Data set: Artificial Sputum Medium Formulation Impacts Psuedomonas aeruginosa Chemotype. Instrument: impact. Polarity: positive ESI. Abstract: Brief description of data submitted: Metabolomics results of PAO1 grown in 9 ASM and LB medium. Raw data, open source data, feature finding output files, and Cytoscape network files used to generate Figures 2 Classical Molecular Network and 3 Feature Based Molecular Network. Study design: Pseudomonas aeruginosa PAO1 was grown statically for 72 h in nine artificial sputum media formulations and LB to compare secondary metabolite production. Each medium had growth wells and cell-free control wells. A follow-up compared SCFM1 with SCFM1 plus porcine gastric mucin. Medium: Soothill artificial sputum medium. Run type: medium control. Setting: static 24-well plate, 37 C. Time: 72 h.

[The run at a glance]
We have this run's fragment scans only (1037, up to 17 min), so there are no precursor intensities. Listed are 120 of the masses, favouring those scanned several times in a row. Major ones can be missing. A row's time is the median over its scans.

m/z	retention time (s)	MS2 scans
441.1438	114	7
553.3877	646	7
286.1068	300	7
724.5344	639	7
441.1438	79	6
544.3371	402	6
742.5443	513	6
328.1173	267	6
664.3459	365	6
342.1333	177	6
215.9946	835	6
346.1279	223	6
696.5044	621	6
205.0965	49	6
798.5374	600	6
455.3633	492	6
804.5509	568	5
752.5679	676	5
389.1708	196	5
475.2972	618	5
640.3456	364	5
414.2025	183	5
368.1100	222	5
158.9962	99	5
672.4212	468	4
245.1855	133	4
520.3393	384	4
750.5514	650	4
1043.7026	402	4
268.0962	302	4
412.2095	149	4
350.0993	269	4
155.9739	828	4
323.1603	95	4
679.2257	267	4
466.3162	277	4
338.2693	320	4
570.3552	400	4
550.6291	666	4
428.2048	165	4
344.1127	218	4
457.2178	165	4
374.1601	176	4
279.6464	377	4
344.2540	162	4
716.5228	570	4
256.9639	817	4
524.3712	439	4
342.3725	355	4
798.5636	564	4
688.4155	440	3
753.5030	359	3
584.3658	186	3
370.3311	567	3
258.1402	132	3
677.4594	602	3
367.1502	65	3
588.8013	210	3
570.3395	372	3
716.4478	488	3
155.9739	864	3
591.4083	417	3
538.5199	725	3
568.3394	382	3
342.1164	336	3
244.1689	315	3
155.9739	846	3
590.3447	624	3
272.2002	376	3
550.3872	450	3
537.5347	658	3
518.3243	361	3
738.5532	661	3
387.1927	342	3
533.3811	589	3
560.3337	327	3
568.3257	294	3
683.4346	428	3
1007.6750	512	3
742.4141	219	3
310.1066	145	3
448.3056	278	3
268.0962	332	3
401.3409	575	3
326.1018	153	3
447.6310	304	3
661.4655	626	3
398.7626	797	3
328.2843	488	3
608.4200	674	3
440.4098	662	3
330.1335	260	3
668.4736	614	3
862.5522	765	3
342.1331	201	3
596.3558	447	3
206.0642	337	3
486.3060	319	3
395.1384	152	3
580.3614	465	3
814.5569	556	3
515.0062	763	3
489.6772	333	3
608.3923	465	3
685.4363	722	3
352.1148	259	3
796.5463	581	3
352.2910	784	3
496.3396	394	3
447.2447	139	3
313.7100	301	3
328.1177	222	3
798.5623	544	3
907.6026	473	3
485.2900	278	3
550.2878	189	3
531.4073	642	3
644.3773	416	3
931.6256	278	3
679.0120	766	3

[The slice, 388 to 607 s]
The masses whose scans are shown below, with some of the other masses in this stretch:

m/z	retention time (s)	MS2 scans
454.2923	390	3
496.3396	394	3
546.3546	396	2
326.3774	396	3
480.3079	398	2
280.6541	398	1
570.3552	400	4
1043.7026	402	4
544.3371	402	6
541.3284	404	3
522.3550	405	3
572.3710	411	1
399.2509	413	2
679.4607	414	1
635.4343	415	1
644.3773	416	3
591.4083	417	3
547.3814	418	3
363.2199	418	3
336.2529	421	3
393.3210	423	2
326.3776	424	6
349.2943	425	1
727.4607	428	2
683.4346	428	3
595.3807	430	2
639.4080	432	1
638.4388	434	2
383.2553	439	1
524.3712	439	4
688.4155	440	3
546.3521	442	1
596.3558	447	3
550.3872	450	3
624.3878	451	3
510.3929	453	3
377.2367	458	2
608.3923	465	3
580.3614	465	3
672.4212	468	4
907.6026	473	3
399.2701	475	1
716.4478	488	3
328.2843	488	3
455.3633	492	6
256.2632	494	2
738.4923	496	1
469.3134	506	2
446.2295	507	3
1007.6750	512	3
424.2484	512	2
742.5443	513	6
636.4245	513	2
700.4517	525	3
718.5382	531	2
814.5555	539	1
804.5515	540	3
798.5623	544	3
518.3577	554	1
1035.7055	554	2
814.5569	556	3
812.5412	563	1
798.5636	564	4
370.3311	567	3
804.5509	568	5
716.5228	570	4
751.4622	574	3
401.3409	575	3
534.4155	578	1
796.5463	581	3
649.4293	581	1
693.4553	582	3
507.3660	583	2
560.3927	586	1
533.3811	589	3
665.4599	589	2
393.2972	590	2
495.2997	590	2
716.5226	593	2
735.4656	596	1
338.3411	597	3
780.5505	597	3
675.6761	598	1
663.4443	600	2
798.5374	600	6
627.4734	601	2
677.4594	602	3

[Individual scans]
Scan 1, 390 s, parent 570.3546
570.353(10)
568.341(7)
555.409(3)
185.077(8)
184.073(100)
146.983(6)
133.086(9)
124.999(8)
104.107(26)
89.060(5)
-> Likely the lipid LPC 22:5 (C30H52NO7P, [M+H]+). Estimated probability 0.86.
Annotated peaks:
570.353 C30H53NO7P+ precursor
124.999 C2H6O4P+
104.107 C5H14NO+

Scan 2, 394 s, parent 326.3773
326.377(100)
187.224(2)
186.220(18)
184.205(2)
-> [M]+ of C22H48N; probably Didecyl-dimethylammonium, CCCCCCCCCC[N+](C)(C)CCCCCCCCCC or a near isomer.

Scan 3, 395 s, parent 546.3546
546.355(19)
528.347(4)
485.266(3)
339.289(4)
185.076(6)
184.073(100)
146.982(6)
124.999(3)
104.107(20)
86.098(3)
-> Likely the lipid LPC 20:3 (C28H52NO7P, [M+H]+). Estimated probability 0.73.
Annotated peaks:
546.355 C28H53NO7P+ precursor
339.289 C21H39O3+
104.107 C5H14NO+

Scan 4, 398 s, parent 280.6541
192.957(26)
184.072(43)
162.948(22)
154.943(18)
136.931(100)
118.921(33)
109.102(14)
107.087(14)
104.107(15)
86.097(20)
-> Reads as inorganic or metal-containing ion. Estimated probability 0.80.

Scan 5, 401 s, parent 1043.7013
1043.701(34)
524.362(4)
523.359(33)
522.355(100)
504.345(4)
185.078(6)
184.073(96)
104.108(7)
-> The ion is C52H105N2O14P2+. Much of the strong signal is not assigned to this ion.

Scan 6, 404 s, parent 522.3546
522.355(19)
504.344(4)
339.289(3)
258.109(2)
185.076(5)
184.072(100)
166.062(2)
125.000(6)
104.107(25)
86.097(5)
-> Lipid: LPC 18:1 (C26H52NO7P, [M+H]+).
Annotated peaks:
522.355 C26H53NO7P+ precursor
125.000 C2H6O4P+
104.107 C5H14NO+
86.097 C5H12N+

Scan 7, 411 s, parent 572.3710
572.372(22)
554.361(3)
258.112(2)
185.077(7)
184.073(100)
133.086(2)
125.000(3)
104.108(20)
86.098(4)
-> LPC 22:4, C30H54NO7P, [M+H]+; lysophosphatidylcholine by its class-specific fragments.
Annotated peaks:
572.372 C30H55NO7P+ precursor
104.108 C5H14NO+

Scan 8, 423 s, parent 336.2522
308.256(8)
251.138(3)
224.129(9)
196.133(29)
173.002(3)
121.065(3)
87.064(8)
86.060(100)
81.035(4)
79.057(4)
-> Ion C20H34NO3+, likely [M+H]+ of C20H33NO3; structure open. This scan alone may not settle the call. Estimated probability 0.75.
Annotated peaks:
224.129 C12H18NO3+
196.133 C11H18NO2+
86.060 C4H8NO+

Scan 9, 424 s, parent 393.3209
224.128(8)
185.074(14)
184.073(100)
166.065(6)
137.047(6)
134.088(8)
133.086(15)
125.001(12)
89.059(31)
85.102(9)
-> By mass alone: 133.086 C6H13O3+, 89.059 C4H9O2+.

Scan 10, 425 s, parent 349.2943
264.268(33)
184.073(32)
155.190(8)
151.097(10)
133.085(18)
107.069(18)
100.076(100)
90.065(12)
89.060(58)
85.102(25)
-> By mass alone: 100.076 C5H10NO+, 89.060 C4H9O2+, 85.102 C6H13+.

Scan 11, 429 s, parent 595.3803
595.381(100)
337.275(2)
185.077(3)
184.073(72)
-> Tentatively the lipid PC 21:1;O (C29H56NO9P, [M+H]+). What was isolated is the M+1 isotope of that ion. Estimated probability 0.65.

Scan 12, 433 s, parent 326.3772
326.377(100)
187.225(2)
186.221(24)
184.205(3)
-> [M]+ of C22H48N; probably Didecyl-dimethylammonium, CCCCCCCCCC[N+](C)(C)CCCCCCCCCC or a near isomer. Estimated probability 0.81. Class: Organonitrogen compounds.
Annotated peaks:
326.377 C22H48N+ precursor
186.221 C12H28N+
184.205 C12H26N+

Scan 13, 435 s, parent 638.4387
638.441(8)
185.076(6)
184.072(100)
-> Tentatively the lipid PC O-24:1;O2 (C32H64NO9P, [M+H]+). Estimated probability 0.73.

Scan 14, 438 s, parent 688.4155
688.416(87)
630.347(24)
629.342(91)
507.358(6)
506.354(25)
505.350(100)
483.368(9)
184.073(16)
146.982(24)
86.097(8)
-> Tentatively the lipid PC 25:1;O2 (C33H64NO10P, [M+Na]+). Estimated probability 0.65.
Annotated peaks:
688.416 C33H64NNaO10P+ precursor
629.342 C30H55NaO10P+ loss of C3H9N
146.982 C2H5NaO4P+
86.097 C5H12N+

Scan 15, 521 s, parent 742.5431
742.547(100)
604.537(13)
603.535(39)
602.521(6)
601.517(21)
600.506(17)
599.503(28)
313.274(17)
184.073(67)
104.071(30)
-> By mass alone: 104.071 C4H10NO2+. Formula candidates: C39H77NNaO10+, score 0.41.

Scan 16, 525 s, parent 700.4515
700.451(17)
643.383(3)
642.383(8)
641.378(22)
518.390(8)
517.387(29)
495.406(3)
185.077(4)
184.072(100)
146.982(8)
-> Ion formula probably C35H68NNaO9P+. Estimated probability 0.62.
Annotated peaks:
700.451 C35H68NNaO9P+ precursor
641.378 C32H59NaO9P+ loss of C3H9N
146.982 C2H5NaO4P+

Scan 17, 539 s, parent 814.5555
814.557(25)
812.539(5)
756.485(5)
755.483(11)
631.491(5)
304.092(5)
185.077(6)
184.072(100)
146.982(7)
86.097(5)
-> Tentatively the lipid PC 36:4;O2 (C44H80NO10P, [M+H]+). Estimated probability 0.61.
Annotated peaks:
814.557 C44H81NO10P+ precursor
755.483 C41H72O10P+ loss of C3H9N
631.491 C39H67O6+
86.097 C5H12N+

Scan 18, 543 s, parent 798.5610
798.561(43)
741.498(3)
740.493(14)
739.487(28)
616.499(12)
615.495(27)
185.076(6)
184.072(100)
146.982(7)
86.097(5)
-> Neutral losses: C3H9N to 739.487. By mass alone: 86.097 C5H12N+.

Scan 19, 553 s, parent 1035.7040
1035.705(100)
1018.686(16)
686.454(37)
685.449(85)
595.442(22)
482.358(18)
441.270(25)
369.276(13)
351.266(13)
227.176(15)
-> [M+H]+ of C53H94N8O12; a weak lead is Halobacillin, CCCCCCCCCCCCC1CC(=O)NC(CCC(N)=O)C(=O)NC(CC(C)C)C(=O)NC(CC(C)C)C(=O)NC(C(C)C)C(=O)NC(CC(=O)O)C(=O)NC(CC(C)C)C(=O)NC(C(C)CC)C(=O)O1 or something close to it. Estimated probability 0.52.
Annotated peaks:
1035.705 C53H95N8O12+ precursor
227.176 C12H23N2O2+

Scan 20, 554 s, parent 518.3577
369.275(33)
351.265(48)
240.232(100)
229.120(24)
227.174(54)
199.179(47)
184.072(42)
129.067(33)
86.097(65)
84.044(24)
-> By mass alone: 86.097 C5H12N+, 84.044 C4H6NO+.

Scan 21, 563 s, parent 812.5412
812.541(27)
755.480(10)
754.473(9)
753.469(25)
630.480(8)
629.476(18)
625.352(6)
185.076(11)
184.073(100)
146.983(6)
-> Ion formula probably C42H80NNaO10P+. Estimated probability 0.62.
Annotated peaks:
812.541 C42H80NNaO10P+ precursor
755.480 C39H73NaO10P+ loss of C3H7N
753.469 C39H71NaO10P+ loss of C3H9N

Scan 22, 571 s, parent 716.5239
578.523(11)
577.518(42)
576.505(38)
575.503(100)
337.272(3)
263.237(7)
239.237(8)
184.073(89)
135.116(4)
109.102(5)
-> The ion is C39H75NO8P+. Estimated probability 1.00.
Annotated peaks:
577.518 C37H69O4+
575.503 C37H67O4+
263.237 C18H31O+
239.237 C16H31O+

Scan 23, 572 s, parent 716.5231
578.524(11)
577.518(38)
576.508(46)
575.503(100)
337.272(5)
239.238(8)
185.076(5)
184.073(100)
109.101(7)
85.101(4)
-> The ion is C39H75NO8P+. Estimated probability 1.00.
Annotated peaks:
577.518 C37H69O4+
575.503 C37H67O4+
337.272 C21H37O3+
239.238 C16H31O+
109.101 C8H13+
85.101 C6H13+

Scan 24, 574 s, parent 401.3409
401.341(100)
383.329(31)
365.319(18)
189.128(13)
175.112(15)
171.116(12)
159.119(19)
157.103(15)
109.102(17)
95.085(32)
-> The ion is C27H45O2+. Estimated probability 1.00. Class: Steroids and steroid derivatives.
Chance of each structure for C27H44O2 [M+H]+:
0.28 7-Oxocholesterol, CC(C)CCCC(C)C1CCC2C3C(=O)C=C4CC(O)CCC4(C)C3CCC12C
0.14 alfacalcidol, C=C1C(=CC=C2CCCC3(C)C2CCC3C(C)CCCC(C)C)CC(O)CC1O
0.12 Calcidiol, C=C1CCC(O)CC1=CC=C1CCCC2(C)C1CCC2C(C)CCCC(C)(C)O
0.46 other
Annotated peaks:
401.341 C27H45O2+ precursor
383.329 C27H43O+ loss of H2O
365.319 C27H41+ loss of 2 H2O
189.128 C13H17O+
175.112 C12H15O+
109.102 C8H13+
95.085 C7H11+

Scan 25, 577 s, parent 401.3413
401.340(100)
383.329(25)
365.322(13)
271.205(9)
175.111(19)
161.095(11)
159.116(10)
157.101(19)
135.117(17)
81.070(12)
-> The ion is C27H45O2+. Estimated probability 1.00.
Chance of each structure for C27H44O2 [M+H]+:
0.27 alfacalcidol, C=C1C(=CC=C2CCCC3(C)C2CCC3C(C)CCCC(C)C)CC(O)CC1O
0.18 7-Oxocholesterol, CC(C)CCCC(C)C1CCC2C3C(=O)C=C4CC(O)CCC4(C)C3CCC12C
0.07 Colestolone, CC(C)CCCC(C)C1CC(=O)C2=C3CCC4CC(O)CCC4(C)C3CCC21C
0.03 Calcidiol, C=C1CCC(O)CC1=CC=C1CCCC2(C)C1CCC2C(C)CCCC(C)(C)O
0.45 other
Annotated peaks:
401.340 C27H45O2+ precursor
383.329 C27H43O+ loss of H2O
271.205 C19H27O+
175.111 C12H15O+
161.095 C11H13O+
159.116 C12H15+
157.101 C12H13+
135.117 C10H15+
81.070 C6H9+

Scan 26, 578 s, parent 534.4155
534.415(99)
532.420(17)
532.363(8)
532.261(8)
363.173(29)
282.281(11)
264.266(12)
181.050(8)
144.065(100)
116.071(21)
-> Ion formula probably C32H56NO5+. Estimated probability 0.62.
Annotated peaks:
534.415 C32H56NO5+ precursor
181.050 C9H9O4+
144.065 C6H10NO3+
116.071 C5H10NO2+

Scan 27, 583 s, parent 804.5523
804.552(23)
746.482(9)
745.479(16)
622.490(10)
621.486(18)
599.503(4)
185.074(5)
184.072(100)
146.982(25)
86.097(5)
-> Lipid PC 38:7 (C46H78NO8P, [M+H]+); chains and positions are not fixed. Estimated probability 0.93.
Annotated peaks:
804.552 C46H79NO8P+ precursor
745.479 C43H70O8P+ loss of C3H9N
599.503 C39H67O4+

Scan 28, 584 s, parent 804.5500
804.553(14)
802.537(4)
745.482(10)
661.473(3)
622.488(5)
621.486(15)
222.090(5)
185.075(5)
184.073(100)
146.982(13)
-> Lipid PC 38:7 (C46H78NO8P, [M+H]+); chains and positions are not fixed. Estimated probability 0.93.
Annotated peaks:
804.553 C46H79NO8P+ precursor
745.482 C43H70O8P+ loss of C3H9N
222.090 C8H17NO4P+

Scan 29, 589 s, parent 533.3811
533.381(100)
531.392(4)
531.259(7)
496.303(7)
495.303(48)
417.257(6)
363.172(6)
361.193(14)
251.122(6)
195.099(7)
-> Ion formula probably C30H54NaO6+. This spectrum alone may not be enough to confirm it.

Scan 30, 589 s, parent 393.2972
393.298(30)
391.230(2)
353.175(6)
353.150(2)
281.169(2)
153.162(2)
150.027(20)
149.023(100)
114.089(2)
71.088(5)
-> The ion is C22H42NaO4+. This scan alone may not settle the call.

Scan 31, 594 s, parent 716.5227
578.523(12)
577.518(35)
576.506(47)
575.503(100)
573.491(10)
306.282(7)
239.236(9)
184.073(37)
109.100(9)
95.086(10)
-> The ion is C39H75NO8P+. Estimated probability 1.00. Class: Glycerophospholipids.
Annotated peaks:
577.518 C37H69O4+
575.503 C37H67O4+
239.236 C16H31O+
109.100 C8H13+
95.086 C7H11+

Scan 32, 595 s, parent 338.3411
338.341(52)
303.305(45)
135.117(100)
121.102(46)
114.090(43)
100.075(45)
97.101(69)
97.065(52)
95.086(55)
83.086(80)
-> Ion C22H44NO+, likely [M+H]+ of C22H43NO; structure open. Estimated probability 0.96.
Annotated peaks:
338.341 C22H44NO+ precursor
303.305 C22H39+ loss of H2O + NH3
135.117 C10H15+
121.102 C9H13+
100.075 C5H10NO+
97.101 C7H13+
97.065 C6H9O+
95.086 C7H11+
83.086 C6H11+

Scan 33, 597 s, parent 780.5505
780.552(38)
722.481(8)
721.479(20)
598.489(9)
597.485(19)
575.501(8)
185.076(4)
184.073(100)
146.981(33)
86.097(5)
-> Ion formula probably C42H80NNaO8P+. Estimated probability 0.62.
Annotated peaks:
780.552 C42H80NNaO8P+ precursor
721.479 C39H71NaO8P+ loss of C3H9N
146.981 C2H5NaO4P+
86.097 C5H12N+

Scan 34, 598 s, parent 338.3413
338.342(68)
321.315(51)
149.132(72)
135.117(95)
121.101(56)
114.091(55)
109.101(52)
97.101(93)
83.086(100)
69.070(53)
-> The ion is C22H44NO+. Estimated probability 1.00. Class: Fatty Acyls.
Annotated peaks:
338.342 C22H44NO+ precursor
321.315 C22H41O+ loss of NH3
149.132 C11H17+
135.117 C10H15+
121.101 C9H13+
114.091 C6H12NO+
109.101 C8H13+
97.101 C7H13+
83.086 C6H11+
69.070 C5H9+

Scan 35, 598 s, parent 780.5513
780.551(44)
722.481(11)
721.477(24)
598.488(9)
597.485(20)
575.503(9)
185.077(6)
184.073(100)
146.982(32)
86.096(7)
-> Ion formula probably C42H80NNaO8P+. Estimated probability 0.62.
Annotated peaks:
780.551 C42H80NNaO8P+ precursor
721.477 C39H71NaO8P+ loss of C3H9N
146.982 C2H5NaO4P+
86.096 C5H12N+

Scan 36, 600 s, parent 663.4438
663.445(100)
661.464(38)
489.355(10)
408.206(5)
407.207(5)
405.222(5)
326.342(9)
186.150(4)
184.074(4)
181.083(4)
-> Not annotated.

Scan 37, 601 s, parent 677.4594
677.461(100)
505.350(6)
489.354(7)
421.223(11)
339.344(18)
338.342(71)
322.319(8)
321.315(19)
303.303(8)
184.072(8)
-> Ion formula probably C37H66NaO9+. This scan alone may not settle the call.

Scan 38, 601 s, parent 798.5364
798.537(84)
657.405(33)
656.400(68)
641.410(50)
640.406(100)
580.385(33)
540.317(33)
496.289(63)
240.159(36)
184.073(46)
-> Unassigned.

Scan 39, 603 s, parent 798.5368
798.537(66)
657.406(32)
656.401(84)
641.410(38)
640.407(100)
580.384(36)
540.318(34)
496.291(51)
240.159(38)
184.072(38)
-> Unknown.

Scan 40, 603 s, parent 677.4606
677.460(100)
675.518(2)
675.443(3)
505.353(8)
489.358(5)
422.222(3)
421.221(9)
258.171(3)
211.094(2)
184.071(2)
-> Ion formula probably C37H66NaO9+.
Annotated peaks:
677.460 C37H66NaO9+ precursor
505.353 C30H49O6+
489.358 C30H49O5+
421.221 C21H34NaO7+
211.094 C9H16NaO4+

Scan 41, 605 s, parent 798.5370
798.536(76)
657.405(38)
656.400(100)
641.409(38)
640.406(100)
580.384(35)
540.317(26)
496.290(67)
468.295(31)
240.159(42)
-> Not annotated.

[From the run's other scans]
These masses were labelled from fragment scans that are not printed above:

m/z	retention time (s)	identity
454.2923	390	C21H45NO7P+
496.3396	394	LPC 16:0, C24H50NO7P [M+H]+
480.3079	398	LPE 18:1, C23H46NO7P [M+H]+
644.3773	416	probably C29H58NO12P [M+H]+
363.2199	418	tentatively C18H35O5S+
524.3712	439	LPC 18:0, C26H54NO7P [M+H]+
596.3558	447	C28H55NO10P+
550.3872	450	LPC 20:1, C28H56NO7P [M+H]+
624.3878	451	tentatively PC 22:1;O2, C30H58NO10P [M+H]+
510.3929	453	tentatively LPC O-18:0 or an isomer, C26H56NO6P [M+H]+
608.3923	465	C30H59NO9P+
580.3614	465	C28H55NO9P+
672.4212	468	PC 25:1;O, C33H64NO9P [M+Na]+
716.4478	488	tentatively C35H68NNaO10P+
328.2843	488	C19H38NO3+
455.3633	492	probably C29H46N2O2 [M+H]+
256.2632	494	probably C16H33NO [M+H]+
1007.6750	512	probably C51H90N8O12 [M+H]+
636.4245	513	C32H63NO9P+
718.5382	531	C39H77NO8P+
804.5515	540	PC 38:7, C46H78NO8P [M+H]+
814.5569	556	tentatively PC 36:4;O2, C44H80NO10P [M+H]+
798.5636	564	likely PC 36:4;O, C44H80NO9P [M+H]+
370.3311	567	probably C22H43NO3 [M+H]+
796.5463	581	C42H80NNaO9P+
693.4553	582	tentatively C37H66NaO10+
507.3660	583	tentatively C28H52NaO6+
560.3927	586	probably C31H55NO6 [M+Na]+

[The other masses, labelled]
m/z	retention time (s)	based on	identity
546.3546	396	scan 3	likely LPC 20:3, C28H52NO7P [M+H]+
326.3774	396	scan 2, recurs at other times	likely Didecyl-dimethylammonium or an isomer, C22H48N [M]+, usually a lab contaminant (perhaps background, or a peak's tail)
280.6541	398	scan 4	probably an inorganic or metal-containing ion
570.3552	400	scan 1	likely LPC 22:5, C30H52NO7P [M+H]+
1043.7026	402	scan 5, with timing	probably [2M+H]+ of the molecule that gives 522.3550 (LPC 18:1)
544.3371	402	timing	probably [M+Na]+ of the molecule that gives 522.3550 (LPC 18:1)
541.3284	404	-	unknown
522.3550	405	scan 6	LPC 18:1, C26H52NO7P [M+H]+
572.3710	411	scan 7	LPC 22:4, C30H54NO7P [M+H]+
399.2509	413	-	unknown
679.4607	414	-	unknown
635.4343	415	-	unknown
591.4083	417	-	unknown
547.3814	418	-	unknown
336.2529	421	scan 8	probably C20H33NO3 [M+H]+
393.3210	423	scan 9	unknown
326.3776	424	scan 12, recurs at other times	likely Didecyl-dimethylammonium or an isomer, C22H48N [M]+, usually a lab contaminant (perhaps background, or a peak's tail)
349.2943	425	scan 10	unknown
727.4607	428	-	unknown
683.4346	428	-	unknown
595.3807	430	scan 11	perhaps an isotope peak of C29H57NO9P+
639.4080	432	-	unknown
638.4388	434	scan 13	tentatively PC O-24:1;O2, C32H64NO9P [M+H]+
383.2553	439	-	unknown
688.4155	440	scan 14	tentatively PC 25:1;O2, C33H64NO10P [M+Na]+
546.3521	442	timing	probably [M+Na]+ of the molecule that gives 524.3712 (LPC 18:0)
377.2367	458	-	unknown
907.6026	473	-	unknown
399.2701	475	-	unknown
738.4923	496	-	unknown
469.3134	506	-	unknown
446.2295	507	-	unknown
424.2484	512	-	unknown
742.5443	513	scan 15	unknown
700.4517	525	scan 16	tentatively C35H68NNaO9P+
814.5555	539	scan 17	tentatively PC 36:4;O2, C44H80NO10P [M+H]+
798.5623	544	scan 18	unknown
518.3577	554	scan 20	unknown
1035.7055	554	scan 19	tentatively Halobacillin or an isomer, C53H94N8O12 [M+H]+
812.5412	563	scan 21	tentatively C42H80NNaO10P+
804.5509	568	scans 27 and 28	PC 38:7, C46H78NO8P [M+H]+
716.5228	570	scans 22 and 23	C39H75NO8P+
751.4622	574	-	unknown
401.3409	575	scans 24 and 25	C27H45O2+
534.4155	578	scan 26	tentatively C32H56NO5+
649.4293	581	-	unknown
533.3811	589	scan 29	tentatively C30H54NaO6+
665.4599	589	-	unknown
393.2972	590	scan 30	probably C22H42NaO4+
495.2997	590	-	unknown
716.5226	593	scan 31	C39H75NO8P+
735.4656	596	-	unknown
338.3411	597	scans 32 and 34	probably C22H43NO [M+H]+
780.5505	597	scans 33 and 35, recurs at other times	tentatively C42H80NNaO8P+ (perhaps background, or a peak's tail)
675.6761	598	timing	probably [2M+H]+ of the molecule that gives 338.3411 (C22H43NO)
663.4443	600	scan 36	unknown
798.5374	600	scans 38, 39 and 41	unknown
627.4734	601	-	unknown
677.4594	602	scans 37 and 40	tentatively C37H66NaO9+

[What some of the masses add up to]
- At 405 s, 3 masses probably come from one molecule, LPC 18:1 (C26H52NO7P): 522.3550 [M+H]+, 544.3371 [M+Na]+ and 1043.7026 [2M+H]+.
- At 439 s, 2 masses probably come from one molecule, LPC 18:0 (C26H54NO7P): 524.3712 [M+H]+ and 546.3521 [M+Na]+.
- At 597 s, 2 masses probably come from one molecule, C22H43NO: 338.3411 [M+H]+ and 675.6761 [2M+H]+.